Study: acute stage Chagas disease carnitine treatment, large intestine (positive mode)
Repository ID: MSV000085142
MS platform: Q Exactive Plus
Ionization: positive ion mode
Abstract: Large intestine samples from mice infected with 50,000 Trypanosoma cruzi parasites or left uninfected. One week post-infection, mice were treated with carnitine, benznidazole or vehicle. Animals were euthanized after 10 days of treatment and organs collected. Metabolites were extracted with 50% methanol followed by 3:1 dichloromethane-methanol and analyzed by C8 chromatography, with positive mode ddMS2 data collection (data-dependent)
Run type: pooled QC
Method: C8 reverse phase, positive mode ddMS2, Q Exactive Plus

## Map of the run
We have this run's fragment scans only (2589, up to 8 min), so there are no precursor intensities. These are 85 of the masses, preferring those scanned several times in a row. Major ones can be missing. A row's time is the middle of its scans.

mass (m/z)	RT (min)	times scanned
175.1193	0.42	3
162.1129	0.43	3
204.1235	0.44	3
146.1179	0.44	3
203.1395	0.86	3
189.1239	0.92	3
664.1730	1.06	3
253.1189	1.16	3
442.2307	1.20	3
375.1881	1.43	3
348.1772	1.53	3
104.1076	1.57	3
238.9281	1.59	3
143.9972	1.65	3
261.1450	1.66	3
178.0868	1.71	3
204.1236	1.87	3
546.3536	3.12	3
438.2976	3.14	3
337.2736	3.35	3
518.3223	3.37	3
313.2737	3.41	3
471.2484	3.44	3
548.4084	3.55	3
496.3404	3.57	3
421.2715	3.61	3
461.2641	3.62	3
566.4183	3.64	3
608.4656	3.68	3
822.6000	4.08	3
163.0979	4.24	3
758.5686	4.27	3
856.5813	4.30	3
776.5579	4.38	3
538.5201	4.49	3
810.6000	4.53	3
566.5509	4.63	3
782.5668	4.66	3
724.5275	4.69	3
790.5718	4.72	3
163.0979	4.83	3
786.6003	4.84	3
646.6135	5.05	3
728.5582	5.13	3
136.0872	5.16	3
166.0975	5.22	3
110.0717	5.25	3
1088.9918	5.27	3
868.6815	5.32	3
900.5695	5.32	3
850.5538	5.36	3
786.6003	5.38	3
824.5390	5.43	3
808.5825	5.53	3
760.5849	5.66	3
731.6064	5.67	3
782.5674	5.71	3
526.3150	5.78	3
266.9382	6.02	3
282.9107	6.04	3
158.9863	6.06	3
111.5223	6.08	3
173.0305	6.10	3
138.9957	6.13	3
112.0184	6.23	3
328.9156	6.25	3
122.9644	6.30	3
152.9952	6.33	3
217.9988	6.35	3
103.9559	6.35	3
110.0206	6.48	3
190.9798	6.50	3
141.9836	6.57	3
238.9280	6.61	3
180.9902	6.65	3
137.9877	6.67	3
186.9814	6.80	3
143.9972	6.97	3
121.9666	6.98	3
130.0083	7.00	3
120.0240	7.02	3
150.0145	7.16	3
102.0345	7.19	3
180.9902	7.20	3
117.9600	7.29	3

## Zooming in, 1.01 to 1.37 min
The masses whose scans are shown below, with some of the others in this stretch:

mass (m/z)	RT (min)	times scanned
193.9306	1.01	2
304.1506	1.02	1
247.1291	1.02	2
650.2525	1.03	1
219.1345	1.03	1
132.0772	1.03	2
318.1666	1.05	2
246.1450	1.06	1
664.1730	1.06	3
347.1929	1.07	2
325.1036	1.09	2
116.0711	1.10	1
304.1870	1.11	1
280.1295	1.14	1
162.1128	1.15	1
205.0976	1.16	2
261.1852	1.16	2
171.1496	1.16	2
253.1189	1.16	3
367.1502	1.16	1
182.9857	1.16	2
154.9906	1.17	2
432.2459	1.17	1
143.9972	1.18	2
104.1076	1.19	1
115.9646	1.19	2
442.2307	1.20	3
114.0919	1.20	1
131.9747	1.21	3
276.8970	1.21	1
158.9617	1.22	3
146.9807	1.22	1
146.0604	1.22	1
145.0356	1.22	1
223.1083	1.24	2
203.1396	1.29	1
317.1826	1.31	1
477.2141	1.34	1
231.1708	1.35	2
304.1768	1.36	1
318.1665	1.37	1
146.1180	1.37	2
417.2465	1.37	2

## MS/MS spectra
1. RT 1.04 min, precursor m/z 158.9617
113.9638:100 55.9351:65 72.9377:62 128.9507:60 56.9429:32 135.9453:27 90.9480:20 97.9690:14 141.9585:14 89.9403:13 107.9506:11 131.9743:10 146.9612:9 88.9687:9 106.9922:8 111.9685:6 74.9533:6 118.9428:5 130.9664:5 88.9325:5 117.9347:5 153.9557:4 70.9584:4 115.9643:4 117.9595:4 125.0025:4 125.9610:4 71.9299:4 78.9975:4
Reads as salt cluster ion.

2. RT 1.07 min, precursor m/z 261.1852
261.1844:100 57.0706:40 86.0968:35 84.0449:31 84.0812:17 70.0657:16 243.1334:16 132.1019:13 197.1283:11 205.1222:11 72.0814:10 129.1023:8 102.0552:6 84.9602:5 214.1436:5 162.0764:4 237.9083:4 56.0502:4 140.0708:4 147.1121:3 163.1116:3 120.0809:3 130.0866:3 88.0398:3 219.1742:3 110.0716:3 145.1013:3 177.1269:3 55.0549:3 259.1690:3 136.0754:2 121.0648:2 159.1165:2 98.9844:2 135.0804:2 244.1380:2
Mass differences fit C4H8 to 205.1222. Low-mass fragments fit 159.1165 C12H15+, 145.1013 C11H13+, 86.0968 C5H12N+, 84.0812 C5H10N+, 72.0814 C4H10N+, 70.0657 C4H8N+, 57.0706 C4H9+, 56.0502 C3H6N+, 55.0549 C4H7+. Commonly read as 86.0968 (leucine or isoleucine immonium), 84.0812 (lysine or pipecolate immonium), 70.0657 (proline immonium), though other structures fit.

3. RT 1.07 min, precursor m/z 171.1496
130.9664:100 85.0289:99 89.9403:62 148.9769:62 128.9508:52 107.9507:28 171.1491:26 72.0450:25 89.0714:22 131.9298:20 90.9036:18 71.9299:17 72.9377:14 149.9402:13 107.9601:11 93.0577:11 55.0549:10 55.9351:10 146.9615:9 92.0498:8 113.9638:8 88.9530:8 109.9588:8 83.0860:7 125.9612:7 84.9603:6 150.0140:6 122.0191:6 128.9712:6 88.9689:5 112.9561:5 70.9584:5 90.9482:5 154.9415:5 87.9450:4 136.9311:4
Tentative composition C9H19N2O+. A better scan would help confirm this. Some main peaks are unassigned, so the spectrum may be mixed.

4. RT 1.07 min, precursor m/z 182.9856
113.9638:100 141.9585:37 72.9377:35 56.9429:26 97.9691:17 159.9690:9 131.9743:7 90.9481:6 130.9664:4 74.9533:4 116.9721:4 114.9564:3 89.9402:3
Reads as inorganic or metal-containing ion.

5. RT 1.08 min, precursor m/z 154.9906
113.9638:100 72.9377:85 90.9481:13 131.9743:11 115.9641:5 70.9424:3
Reads as inorganic or metal-containing ion.

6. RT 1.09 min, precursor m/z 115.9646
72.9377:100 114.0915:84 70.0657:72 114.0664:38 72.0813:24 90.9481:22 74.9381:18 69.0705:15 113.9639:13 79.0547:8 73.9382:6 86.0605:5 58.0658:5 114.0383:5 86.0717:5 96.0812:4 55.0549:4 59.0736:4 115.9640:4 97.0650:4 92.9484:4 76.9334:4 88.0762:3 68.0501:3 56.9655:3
No confident match or formula.

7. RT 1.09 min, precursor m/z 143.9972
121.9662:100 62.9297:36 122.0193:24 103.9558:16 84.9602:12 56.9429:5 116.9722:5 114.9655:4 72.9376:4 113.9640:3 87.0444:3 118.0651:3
Reads as inorganic or metal-containing ion. A better scan would help confirm this.

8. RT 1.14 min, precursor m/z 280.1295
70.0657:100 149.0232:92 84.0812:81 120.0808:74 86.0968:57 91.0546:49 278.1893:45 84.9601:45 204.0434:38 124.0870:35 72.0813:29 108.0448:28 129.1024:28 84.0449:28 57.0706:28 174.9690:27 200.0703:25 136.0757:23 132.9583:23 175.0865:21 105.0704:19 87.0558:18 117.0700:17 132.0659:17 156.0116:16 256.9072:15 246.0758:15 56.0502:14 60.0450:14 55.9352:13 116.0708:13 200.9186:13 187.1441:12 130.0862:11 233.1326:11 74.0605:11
Tentative formulas, best first: C13H18N3O4+ 0.86. If right, neutral C13H17N3O4, [M+H]+. Assuming C13H18N3O4+: fragments: 200.0703 C12H10NO2+, 175.0865 C10H11N2O+, 149.0232 C8H5O3+, 136.0757 C8H10NO+, 132.0659 C5H10NO3+, 130.0862 C6H12NO2+, 129.1024 C6H13N2O+, 124.0870 C6H10N3+, 120.0808 C8H10N+, 117.0700 C9H9+, 116.0708 C5H10NO2+, 108.0448 C6H6NO+, 105.0704 C8H9+, 91.0546 C7H7+, 87.0558 C3H7N2O+, 86.0968 C5H12N+, 84.0812 C5H10N+, 84.0449 C4H6NO+, 74.0605 C3H8NO+, 72.0813 C4H10N+, 70.0657 C4H8N+, 60.0450 C2H6NO+, 57.0706 C4H9+, 56.0502 C3H6N+.

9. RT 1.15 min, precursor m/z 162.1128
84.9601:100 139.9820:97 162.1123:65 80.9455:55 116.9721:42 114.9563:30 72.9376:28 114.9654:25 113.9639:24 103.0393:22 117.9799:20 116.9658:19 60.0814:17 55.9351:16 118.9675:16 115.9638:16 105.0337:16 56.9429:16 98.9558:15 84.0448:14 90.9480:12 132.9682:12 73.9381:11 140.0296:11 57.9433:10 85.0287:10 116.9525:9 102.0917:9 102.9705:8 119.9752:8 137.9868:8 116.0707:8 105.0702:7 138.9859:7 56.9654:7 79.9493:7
Tentative composition C7H16NO3+. Some main peaks are unassigned, so the spectrum may be mixed.

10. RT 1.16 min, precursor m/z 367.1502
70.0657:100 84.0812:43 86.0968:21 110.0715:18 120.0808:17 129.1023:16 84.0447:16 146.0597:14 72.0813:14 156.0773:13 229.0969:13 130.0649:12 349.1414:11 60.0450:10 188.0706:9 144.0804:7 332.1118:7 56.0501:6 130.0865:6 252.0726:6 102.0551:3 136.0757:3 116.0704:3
Tentative composition C17H23N2O7+. This spectrum alone may not be enough to confirm it.
Annotated peaks: 56.0501 C3H6N+; 60.0450 C2H6NO+; 70.0657 C4H8N+; 72.0813 C4H10N+; 84.0447 C4H6NO+; 84.0812 C5H10N+; 86.0968 C5H12N+; 120.0808 C8H10N+; 129.1023 C6H13N2O+; 130.0649 C9H8N+; 130.0865 C6H12NO2+; 144.0804 C10H10N+; 146.0597 C9H8NO+; 188.0706 C11H10NO2+; 229.0969 C13H13N2O2+; 332.1118 C17H18NO6+; 349.1414 C17H21N2O6+

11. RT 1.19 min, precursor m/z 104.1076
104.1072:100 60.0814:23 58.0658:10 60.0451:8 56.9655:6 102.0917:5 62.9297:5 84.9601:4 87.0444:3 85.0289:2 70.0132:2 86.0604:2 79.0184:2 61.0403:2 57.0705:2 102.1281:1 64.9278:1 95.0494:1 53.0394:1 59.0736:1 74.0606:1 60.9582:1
Tentative composition C5H14NO+.
Annotated peaks: 53.0394 C4H5+; 57.0705 C4H9+; 58.0658 C3H8N+; 60.0451 C2H6NO+; 60.0814 C3H10N+; 104.1072 C5H14NO+ (precursor)

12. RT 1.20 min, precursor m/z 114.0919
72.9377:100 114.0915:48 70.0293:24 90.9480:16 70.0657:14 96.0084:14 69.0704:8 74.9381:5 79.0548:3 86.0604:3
Likely formula C6H11NO ([M+H]+, ion C6H12NO+).

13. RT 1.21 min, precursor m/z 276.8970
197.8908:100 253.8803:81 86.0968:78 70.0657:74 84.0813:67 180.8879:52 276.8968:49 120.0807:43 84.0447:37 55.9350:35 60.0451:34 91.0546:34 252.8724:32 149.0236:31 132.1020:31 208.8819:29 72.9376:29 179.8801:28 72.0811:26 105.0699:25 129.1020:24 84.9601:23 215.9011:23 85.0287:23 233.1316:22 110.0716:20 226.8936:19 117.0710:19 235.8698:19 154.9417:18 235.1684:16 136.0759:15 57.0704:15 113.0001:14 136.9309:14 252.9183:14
Reads as inorganic or metal-containing ion. A better scan would help confirm this.

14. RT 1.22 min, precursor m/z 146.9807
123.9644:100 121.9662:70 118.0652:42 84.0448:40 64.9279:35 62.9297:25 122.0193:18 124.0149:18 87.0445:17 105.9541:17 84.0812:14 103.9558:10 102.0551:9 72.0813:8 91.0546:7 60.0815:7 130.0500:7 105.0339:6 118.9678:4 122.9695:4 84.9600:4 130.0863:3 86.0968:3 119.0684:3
Reads as inorganic or metal-containing ion. A better scan would help confirm this.

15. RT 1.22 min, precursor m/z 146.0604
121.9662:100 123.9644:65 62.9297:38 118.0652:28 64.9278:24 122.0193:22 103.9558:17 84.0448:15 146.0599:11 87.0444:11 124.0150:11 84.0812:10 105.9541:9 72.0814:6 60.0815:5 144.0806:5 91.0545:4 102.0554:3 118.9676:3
Composition C9H8NO+; not identified further. Possibly formed in the source. Some main peaks are unassigned, so the spectrum may be mixed.

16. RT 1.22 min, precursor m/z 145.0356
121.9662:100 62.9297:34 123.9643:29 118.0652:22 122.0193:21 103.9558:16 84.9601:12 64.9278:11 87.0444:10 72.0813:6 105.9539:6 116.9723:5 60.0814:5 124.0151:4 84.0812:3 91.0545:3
Low-mass fragments fit 87.0444 C4H7O2+.

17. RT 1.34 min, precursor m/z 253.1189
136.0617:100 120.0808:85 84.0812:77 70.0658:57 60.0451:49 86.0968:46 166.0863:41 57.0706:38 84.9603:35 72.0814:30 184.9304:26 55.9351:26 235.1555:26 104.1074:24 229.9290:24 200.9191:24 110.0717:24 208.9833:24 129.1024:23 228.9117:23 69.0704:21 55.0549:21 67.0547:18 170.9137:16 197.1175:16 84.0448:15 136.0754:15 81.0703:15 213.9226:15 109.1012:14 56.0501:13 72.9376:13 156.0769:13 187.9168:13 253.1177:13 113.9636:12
[M+H]+ of C12H16N2O4; a weak lead is Ser-phe, NC(CO)C(=O)NC(Cc1ccccc1)C(=O)O or something close to it. Class: Carboxylic acids and derivatives.
Annotated peaks: 55.0549 C4H7+; 56.0501 C3H6N+; 57.0706 C4H9+; 60.0451 C2H6NO+; 67.0547 C5H7+; 69.0704 C5H9+; 70.0658 C4H8N+; 72.0814 C4H10N+; 81.0703 C6H9+; 84.0448 C4H6NO+; 84.0812 C5H10N+; 86.0968 C5H12N+; 109.1012 C8H13+; 120.0808 C8H10N+; 129.1024 C6H13N2O+; 136.0617 C4H10NO4+; 136.0754 C8H10NO+; 166.0863 C9H12NO2+; 197.1175 C11H17O3+; 253.1177 C12H17N2O4+ (precursor)

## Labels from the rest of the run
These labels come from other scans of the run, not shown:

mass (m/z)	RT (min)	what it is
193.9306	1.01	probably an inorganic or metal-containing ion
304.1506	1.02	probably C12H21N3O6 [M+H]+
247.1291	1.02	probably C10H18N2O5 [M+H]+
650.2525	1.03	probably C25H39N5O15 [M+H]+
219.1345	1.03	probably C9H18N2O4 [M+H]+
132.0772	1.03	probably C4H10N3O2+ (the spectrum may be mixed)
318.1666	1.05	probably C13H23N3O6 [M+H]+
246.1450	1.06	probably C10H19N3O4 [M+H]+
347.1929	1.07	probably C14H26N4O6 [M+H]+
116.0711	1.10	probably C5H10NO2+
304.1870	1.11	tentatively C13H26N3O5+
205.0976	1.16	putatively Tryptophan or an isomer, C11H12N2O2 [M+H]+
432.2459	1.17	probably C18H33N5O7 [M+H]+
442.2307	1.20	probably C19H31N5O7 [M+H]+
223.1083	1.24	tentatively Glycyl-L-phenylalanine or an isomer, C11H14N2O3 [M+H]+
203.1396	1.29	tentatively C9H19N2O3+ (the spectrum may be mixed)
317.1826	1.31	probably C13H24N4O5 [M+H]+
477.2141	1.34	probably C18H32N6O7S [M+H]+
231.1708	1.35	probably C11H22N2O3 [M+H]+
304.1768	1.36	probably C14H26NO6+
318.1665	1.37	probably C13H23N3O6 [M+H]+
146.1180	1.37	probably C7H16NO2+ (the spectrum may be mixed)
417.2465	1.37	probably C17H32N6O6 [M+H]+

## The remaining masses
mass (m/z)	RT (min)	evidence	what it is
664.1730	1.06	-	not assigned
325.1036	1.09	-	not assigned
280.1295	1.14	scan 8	not assigned
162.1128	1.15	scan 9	tentatively C7H16NO3+ (the spectrum may be mixed)
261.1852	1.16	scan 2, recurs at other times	not assigned (perhaps background, or a peak's tail)
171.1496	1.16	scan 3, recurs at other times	tentatively C9H19N2O+ (the spectrum may be mixed) (perhaps background, or a peak's tail)
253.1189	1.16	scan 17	tentatively Ser-phe or an isomer, C12H16N2O4 [M+H]+
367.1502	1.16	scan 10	tentatively C17H23N2O7+
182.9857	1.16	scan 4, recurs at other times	probably an inorganic or metal-containing ion (perhaps background, or a peak's tail)
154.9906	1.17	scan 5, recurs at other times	probably an inorganic or metal-containing ion (perhaps background, or a peak's tail)
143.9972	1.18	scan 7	probably an inorganic or metal-containing ion
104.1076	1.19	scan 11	tentatively C5H14NO+
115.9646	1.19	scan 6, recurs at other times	not assigned (perhaps background, or a peak's tail)
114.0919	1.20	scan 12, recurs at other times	probably C6H11NO [M+H]+ (perhaps background, or a peak's tail)
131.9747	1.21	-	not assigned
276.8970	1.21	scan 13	probably an inorganic or metal-containing ion
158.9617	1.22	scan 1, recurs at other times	probably a salt cluster ion (perhaps background, or a peak's tail)
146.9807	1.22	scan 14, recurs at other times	probably an inorganic or metal-containing ion (perhaps background, or a peak's tail)
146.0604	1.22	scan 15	probably C9H8NO+ (the spectrum may be mixed)
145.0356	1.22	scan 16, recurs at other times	not assigned (perhaps background, or a peak's tail)